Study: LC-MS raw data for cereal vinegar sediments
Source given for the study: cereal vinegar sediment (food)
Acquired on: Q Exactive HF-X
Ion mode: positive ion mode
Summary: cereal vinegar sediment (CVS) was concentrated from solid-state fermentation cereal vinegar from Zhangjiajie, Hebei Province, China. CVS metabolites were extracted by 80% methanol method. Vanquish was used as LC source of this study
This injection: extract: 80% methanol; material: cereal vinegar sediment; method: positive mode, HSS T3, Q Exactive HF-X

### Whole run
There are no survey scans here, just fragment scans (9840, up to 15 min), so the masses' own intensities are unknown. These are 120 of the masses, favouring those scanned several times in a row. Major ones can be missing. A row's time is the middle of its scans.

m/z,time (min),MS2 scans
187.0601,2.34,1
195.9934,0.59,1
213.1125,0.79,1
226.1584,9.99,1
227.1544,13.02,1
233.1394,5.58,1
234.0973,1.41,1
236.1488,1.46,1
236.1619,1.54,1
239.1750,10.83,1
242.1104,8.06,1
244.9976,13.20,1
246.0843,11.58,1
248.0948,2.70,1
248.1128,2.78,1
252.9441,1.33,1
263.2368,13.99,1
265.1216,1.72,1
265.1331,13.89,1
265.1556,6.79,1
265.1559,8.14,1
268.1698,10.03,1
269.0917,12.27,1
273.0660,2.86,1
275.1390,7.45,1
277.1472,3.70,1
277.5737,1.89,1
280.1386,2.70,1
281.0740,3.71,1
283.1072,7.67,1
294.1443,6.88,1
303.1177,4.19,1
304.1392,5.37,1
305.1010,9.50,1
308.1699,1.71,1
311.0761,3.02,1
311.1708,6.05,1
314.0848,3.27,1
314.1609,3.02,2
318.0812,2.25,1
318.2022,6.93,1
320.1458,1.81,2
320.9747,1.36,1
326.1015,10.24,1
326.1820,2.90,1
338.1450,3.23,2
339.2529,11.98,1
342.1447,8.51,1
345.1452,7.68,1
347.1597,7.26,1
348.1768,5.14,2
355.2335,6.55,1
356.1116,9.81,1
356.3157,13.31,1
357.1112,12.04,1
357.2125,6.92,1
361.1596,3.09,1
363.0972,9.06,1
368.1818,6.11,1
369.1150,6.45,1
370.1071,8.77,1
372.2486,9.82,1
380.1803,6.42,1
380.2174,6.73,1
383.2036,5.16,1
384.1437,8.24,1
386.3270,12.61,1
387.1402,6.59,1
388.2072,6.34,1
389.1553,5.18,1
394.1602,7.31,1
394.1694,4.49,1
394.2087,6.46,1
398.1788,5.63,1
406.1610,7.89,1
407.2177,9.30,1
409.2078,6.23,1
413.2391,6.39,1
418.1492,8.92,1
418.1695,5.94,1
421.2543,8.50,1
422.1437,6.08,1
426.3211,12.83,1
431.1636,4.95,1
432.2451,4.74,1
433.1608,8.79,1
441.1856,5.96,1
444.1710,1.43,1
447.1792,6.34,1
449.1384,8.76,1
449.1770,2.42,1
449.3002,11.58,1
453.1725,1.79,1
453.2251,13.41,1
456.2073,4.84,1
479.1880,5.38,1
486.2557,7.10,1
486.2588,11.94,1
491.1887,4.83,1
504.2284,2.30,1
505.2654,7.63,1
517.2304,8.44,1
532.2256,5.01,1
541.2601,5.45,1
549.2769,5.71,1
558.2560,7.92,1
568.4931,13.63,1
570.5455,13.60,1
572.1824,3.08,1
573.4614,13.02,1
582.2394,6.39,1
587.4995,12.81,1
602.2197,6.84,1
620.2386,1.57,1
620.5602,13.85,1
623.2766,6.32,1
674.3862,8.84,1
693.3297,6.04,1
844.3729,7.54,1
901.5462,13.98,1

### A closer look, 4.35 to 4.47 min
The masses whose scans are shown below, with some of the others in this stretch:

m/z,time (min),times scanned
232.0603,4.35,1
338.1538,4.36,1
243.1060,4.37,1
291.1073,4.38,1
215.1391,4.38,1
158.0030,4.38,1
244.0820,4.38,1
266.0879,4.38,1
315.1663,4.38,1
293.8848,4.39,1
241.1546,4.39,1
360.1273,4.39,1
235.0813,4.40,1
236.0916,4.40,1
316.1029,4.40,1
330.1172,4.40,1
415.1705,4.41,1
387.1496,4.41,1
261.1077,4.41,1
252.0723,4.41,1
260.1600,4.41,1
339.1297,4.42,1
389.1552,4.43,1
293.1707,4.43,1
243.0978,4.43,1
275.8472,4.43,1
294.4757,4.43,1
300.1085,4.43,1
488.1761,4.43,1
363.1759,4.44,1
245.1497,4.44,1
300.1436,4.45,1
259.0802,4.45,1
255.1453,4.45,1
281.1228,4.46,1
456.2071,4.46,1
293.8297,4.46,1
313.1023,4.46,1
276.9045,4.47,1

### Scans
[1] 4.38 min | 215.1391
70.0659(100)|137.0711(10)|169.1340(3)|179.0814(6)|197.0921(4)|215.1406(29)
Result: The ion is C10H19N2O3+. Confidence 0.99. Class: Carboxylic acids and derivatives.
Assigned peaks: 215.1406 C10H19N2O3+ precursor; 137.0711 C7H9N2O+; 70.0659 C4H8N+

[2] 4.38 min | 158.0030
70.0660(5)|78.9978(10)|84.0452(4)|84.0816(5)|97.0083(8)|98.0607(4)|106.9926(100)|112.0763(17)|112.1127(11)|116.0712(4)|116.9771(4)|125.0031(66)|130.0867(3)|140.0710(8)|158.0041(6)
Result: No confident formula. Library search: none.

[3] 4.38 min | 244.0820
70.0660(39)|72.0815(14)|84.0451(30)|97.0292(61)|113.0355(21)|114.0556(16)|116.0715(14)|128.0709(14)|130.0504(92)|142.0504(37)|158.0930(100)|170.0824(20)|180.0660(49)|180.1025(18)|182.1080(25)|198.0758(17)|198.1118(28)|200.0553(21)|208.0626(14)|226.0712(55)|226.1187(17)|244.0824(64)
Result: Ion C10H14NO6+, likely [M+H]+ of C10H13NO6; structure open. Confidence 0.97. Class: Carboxylic acids and derivatives.
Assigned peaks: 244.0824 C10H14NO6+ precursor; 226.0712 C10H12NO5+ loss of H2O; 180.0660 C9H10NO3+ loss of CH2O2 + H2O; 170.0824 C8H12NO3+ loss of C2H2O3; 142.0504 C6H8NO3+; 130.0504 C5H8NO3+; 128.0709 C6H10NO2+; 116.0715 C5H10NO2+; 114.0556 C5H8NO2+; 97.0292 C5H5O2+; 84.0451 C4H6NO+; 72.0815 C4H10N+; 70.0660 C4H8N+

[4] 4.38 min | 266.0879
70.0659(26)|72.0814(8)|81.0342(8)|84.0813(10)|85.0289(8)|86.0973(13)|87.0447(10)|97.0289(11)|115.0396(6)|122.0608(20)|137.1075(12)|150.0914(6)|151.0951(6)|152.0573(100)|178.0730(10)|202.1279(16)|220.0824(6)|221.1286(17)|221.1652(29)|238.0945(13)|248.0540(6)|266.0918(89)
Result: Mass differences fit CO to 238.0945. Candidate ion formulas, none certain: C10H20NO3S2+, score 0.90. Top candidate: [M+H]+ of C10H19NO3S2. Under C10H20NO3S2+: peaks explained: 238.0945 C9H20NO2S2+, 202.1279 C10H20NOS+, 178.0730 C7H16NS2+, 152.0573 C5H14NS2+, 150.0914 C9H12NO+, 122.0608 C7H8NO+, 115.0396 C5H7O3+, 97.0289 C5H5O2+, 87.0447 C4H7O2+, 86.0973 C5H12N+, 85.0289 C4H5O2+, 84.0813 C5H10N+, 81.0342 C5H5O+, 72.0814 C4H10N+, 70.0659 C4H8N+. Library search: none.

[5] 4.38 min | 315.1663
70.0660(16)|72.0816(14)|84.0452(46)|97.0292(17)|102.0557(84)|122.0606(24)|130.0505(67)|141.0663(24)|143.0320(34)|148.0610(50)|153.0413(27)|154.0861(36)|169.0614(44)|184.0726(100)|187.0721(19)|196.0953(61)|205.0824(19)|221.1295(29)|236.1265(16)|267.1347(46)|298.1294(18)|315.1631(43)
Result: By mass alone: 169.0614 C7H9N2O3+, 148.0610 C5H10NO4+, 141.0663 C6H9N2O2+, 130.0505 C5H8NO3+, 122.0606 C7H8NO+, 102.0557 C4H8NO2+, 97.0292 C5H5O2+, 84.0452 C4H6NO+, 72.0816 C4H10N+, 70.0660 C4H8N+. Often a marker: 84.0452 (glutamate or glutamine fragment), 70.0660 (proline immonium); isomers are possible. No confident formula. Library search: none.

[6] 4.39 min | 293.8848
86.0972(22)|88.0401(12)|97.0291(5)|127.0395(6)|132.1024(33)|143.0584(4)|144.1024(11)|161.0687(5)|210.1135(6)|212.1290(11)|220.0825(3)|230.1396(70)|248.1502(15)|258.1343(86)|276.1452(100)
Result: By mass alone: 88.0401 C3H6NO2+, 86.0972 C5H12N+. Often a marker: 86.0972 (leucine or isoleucine immonium); isomers are possible. No confident formula. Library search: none.

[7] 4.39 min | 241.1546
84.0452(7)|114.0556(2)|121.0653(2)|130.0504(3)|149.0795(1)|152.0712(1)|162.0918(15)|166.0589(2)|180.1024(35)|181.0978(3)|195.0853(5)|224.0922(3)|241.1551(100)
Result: The ion is C12H21N2O3+. Confidence 0.98.
Assigned peaks: 241.1551 C12H21N2O3+ precursor; 181.0978 C9H13N2O2+ loss of C3H8O; 180.1024 C10H14NO2+ loss of C2H7NO; 162.0918 C10H12NO+; 130.0504 C5H8NO3+; 121.0653 C8H9O+; 114.0556 C5H8NO2+; 84.0452 C4H6NO+

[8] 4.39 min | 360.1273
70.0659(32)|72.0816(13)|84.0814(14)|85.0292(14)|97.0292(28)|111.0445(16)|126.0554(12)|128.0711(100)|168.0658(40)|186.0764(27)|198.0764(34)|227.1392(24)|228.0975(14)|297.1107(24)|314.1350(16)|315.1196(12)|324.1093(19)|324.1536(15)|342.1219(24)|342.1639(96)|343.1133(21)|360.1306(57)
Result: Mass differences fit C6H10O5 to 198.0764. By mass alone: 128.0711 C6H10NO2+, 126.0554 C6H8NO2+, 111.0445 C6H7O2+, 97.0292 C5H5O2+, 85.0292 C4H5O2+, 84.0814 C5H10N+, 72.0816 C4H10N+, 70.0659 C4H8N+. Often a marker: 70.0659 (proline immonium); isomers are possible. No confident formula. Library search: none.

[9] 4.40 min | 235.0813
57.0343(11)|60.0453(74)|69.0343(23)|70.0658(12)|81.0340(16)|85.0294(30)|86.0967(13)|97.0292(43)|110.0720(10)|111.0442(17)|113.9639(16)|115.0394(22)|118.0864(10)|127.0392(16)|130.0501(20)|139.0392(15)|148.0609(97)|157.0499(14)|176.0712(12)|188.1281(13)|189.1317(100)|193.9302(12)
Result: By mass alone: 130.0501 C5H8NO3+, 127.0392 C6H7O3+, 115.0394 C5H7O3+, 111.0442 C6H7O2+, 110.0720 C5H8N3+, 97.0292 C5H5O2+, 81.0340 C5H5O+, 70.0658 C4H8N+, 69.0343 C4H5O+. No confident formula. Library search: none.

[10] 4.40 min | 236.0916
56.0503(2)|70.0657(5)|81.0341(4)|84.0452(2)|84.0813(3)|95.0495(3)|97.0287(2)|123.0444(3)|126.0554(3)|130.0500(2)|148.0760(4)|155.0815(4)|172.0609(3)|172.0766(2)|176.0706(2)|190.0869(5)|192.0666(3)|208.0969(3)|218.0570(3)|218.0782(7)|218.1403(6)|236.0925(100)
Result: Tentative composition C12H14NO4+. Confidence 0.89.
Assigned peaks: 236.0925 C12H14NO4+ precursor; 208.0969 C11H14NO3+ loss of CO; 192.0666 C10H10NO3+ loss of C2H4O; 190.0869 C11H12NO2+ loss of CH2O2; 176.0706 C10H10NO2+ loss of C2H4O2; 172.0766 C11H10NO+ loss of CH2O2 + H2O; 172.0609 C7H10NO4+ loss of C5H4; 148.0760 C9H10NO+ loss of C3H4O3; 130.0500 C5H8NO3+; 126.0554 C6H8NO2+; 123.0444 C7H7O2+; 97.0287 C5H5O2+; 95.0495 C6H7O+; 84.0813 C5H10N+; 84.0452 C4H6NO+; 81.0341 C5H5O+; 70.0657 C4H8N+; 56.0503 C3H6N+

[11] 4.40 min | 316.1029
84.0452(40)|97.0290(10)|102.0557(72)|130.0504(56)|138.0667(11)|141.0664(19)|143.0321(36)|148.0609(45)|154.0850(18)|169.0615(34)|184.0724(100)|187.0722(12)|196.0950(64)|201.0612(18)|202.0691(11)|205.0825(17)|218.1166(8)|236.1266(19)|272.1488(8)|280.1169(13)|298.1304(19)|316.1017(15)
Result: By mass alone: 169.0615 C7H9N2O3+, 148.0609 C5H10NO4+, 141.0664 C6H9N2O2+, 138.0667 C6H8N3O+, 130.0504 C5H8NO3+, 102.0557 C4H8NO2+, 97.0290 C5H5O2+, 84.0452 C4H6NO+. Often a marker: 84.0452 (glutamate or glutamine fragment); isomers are possible. No confident formula. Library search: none.

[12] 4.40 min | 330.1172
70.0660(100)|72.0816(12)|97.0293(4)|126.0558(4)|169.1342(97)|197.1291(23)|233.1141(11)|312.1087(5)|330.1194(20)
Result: By mass alone: 72.0816 C4H10N+, 70.0660 C4H8N+. Often a marker: 70.0660 (proline immonium); isomers are possible. No confident formula. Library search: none.

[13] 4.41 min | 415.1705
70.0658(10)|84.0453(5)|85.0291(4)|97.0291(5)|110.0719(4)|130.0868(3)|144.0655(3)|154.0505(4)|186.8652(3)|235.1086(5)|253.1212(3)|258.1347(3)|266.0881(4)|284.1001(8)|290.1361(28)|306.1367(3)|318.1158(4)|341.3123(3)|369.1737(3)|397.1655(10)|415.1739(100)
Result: Mass differences fit C6H12O6 to 235.1086. By mass alone: 154.0505 C7H8NO3+, 130.0868 C6H12NO2+, 110.0719 C5H8N3+, 97.0291 C5H5O2+, 85.0291 C4H5O2+, 70.0658 C4H8N+. Often a marker: 110.0719 (histidine immonium), 70.0658 (proline immonium); isomers are possible. No confident formula. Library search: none.

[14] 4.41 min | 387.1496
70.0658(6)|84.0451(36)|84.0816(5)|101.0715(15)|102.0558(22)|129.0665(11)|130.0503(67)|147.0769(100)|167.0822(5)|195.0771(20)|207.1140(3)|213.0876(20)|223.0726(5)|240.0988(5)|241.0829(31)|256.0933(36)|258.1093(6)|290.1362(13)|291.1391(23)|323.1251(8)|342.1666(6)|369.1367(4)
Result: The ion is C15H23N4O8+. Confidence 0.99.
Assigned peaks: 290.1362 C11H20N3O6+ loss of C4H3NO2; 258.1093 C10H16N3O5+; 256.0933 C10H14N3O5+; 241.0829 C10H13N2O5+; 240.0988 C10H14N3O4+; 223.0726 C10H11N2O4+; 213.0876 C9H13N2O4+; 195.0771 C9H11N2O3+; 167.0822 C8H11N2O2+; 147.0769 C5H11N2O3+; 130.0503 C5H8NO3+; 129.0665 C5H9N2O2+; 102.0558 C4H8NO2+; 101.0715 C4H9N2O+; 84.0816 C5H10N+; 84.0451 C4H6NO+; 70.0658 C4H8N+
Chance of each structure: Glu-Glu-Gln, NC(=O)CCC(NC(=O)C(CCC(=O)O)NC(=O)C(N)CCC(=O)O)C(=O)O as [M+H-H2O]+, p=0.20; NC(=O)CCC(NC(=O)C(CCC(=O)O)NC(=O)C1CCC(=O)N1)C(=O)O as [M+H]+ (in silico), p=0.09; not listed, p=0.71

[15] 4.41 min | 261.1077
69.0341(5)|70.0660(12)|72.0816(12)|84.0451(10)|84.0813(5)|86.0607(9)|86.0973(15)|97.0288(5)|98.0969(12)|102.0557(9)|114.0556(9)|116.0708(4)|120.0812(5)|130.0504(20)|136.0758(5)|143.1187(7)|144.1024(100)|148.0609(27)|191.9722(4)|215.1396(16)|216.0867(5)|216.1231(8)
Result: Tentative composition C10H17N2O6+. This ion alone may not settle the call. Confidence 0.73.
Assigned peaks: 216.0867 C9H14NO5+ loss of CH3NO; 148.0609 C5H10NO4+; 144.1024 C7H14NO2+; 143.1187 C7H15N2O+; 136.0758 C8H10NO+; 130.0504 C5H8NO3+; 120.0812 C8H10N+; 116.0708 C5H10NO2+; 114.0556 C5H8NO2+; 102.0557 C4H8NO2+; 98.0969 C6H12N+; 97.0288 C5H5O2+; 86.0973 C5H12N+; 86.0607 C4H8NO+; 84.0813 C5H10N+; 84.0451 C4H6NO+; 72.0816 C4H10N+; 70.0660 C4H8N+; 69.0341 C4H5O+

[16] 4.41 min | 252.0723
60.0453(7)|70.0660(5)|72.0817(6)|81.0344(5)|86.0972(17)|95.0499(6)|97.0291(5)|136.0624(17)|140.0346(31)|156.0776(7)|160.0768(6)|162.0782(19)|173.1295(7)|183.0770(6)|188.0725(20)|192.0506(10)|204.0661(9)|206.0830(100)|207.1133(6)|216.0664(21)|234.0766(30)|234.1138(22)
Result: By mass alone: 162.0782 C7H8N5+, 156.0776 C6H10N3O2+, 136.0624 C5H6N5+. Often a marker: 136.0624 (protonated adenine); isomers are possible. No confident formula. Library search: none.

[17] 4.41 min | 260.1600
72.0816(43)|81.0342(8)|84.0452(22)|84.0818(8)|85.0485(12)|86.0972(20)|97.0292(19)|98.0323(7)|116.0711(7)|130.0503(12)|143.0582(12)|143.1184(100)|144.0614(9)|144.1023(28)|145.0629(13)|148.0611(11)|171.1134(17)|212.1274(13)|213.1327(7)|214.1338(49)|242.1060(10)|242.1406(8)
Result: Tentative composition C11H22N3O4+. Confidence 0.56.
Assigned peaks: 171.1134 C8H15N2O2+ loss of C3H7NO2; 148.0611 C5H10NO4+; 144.1023 C7H14NO2+; 143.1184 C7H15N2O+; 130.0503 C5H8NO3+; 116.0711 C5H10NO2+; 97.0292 C5H5O2+; 86.0972 C5H12N+; 84.0818 C5H10N+; 84.0452 C4H6NO+; 81.0342 C5H5O+; 72.0816 C4H10N+

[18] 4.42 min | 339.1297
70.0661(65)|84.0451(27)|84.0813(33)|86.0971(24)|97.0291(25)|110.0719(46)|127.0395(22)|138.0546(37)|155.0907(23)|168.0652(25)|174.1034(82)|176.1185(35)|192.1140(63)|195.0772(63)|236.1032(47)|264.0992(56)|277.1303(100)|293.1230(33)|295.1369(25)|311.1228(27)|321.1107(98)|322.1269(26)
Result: Mass differences fit C2H5NO2 to 264.0992. By mass alone: 174.1034 C10H12N3+, 127.0395 C6H7O3+, 110.0719 C5H8N3+, 97.0291 C5H5O2+, 86.0971 C5H12N+, 84.0813 C5H10N+, 84.0451 C4H6NO+. Often a marker: 110.0719 (histidine immonium), 86.0971 (leucine or isoleucine immonium), 84.0813 (lysine or pipecolate immonium); isomers are possible. No confident formula. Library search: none.

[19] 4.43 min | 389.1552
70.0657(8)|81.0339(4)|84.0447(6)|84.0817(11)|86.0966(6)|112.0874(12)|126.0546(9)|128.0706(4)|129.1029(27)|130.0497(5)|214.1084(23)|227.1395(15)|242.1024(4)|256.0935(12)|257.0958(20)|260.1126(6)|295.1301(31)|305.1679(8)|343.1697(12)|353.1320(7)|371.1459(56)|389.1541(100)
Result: Mass differences fit H2O to 371.1459. By mass alone: 129.1029 C6H13N2O+, 112.0874 C5H10N3+, 86.0966 C5H12N+, 84.0817 C5H10N+, 84.0447 C4H6NO+, 81.0339 C5H5O+, 70.0657 C4H8N+. Often a marker: 84.0817 (lysine or pipecolate immonium); isomers are possible. No confident formula. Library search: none.

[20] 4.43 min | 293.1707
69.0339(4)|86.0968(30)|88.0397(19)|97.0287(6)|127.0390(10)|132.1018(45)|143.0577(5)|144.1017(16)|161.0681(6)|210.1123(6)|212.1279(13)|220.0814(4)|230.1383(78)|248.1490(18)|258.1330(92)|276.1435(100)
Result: By mass alone: 97.0287 C5H5O2+, 88.0397 C3H6NO2+, 86.0968 C5H12N+. Often a marker: 86.0968 (leucine or isoleucine immonium); isomers are possible. No confident formula. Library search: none.

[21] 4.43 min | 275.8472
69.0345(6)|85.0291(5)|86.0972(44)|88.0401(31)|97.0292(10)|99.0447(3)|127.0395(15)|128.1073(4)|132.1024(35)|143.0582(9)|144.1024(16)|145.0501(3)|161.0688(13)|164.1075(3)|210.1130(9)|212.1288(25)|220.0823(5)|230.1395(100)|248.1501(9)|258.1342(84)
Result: No confident formula. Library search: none.

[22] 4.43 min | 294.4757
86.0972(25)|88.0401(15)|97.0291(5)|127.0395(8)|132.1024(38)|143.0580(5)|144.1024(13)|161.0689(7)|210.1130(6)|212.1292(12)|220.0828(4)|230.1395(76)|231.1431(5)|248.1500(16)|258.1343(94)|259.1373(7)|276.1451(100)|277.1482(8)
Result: By mass alone: 88.0401 C3H6NO2+, 86.0972 C5H12N+. Often a marker: 86.0972 (leucine or isoleucine immonium); isomers are possible. No confident formula. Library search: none.

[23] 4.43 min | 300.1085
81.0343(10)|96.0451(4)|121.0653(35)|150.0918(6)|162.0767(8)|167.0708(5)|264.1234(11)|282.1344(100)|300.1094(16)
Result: Tentative composition C13H18NO7+. This ion alone may not settle the call. Much of the strong signal is not assigned to this ion.

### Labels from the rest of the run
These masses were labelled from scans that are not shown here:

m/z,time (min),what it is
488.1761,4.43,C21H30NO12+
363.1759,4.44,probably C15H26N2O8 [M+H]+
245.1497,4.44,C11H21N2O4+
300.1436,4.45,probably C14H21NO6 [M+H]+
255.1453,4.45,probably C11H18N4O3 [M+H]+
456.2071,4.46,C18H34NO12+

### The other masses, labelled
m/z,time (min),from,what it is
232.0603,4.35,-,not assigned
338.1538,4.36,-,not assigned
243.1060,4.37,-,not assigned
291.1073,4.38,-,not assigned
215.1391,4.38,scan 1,C10H19N2O3+
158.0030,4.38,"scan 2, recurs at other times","not assigned (perhaps background, or a peak's tail)"
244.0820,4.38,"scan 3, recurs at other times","probably C10H13NO6 [M+H]+ (perhaps background, or a peak's tail)"
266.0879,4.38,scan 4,not assigned
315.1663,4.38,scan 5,not assigned
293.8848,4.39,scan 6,not assigned
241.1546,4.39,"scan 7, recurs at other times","C12H21N2O3+ (perhaps background, or a peak's tail)"
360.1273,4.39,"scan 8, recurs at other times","not assigned (perhaps background, or a peak's tail)"
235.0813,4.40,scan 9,not assigned
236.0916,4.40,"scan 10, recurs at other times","tentatively C12H14NO4+ (perhaps background, or a peak's tail)"
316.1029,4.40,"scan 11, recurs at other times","not assigned (perhaps background, or a peak's tail)"
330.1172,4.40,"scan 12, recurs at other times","not assigned (perhaps background, or a peak's tail)"
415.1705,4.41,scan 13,not assigned
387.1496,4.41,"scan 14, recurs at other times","C15H23N4O8+ (perhaps background, or a peak's tail)"
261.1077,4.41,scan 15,tentatively C10H17N2O6+
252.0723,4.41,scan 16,not assigned
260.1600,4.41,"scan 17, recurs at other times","tentatively C11H22N3O4+ (perhaps background, or a peak's tail)"
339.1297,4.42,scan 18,not assigned
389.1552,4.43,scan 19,not assigned
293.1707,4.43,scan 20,not assigned
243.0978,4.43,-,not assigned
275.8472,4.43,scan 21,not assigned
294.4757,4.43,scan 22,not assigned
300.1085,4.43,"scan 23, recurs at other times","tentatively C13H18NO7+ (the spectrum may be mixed) (perhaps background, or a peak's tail)"
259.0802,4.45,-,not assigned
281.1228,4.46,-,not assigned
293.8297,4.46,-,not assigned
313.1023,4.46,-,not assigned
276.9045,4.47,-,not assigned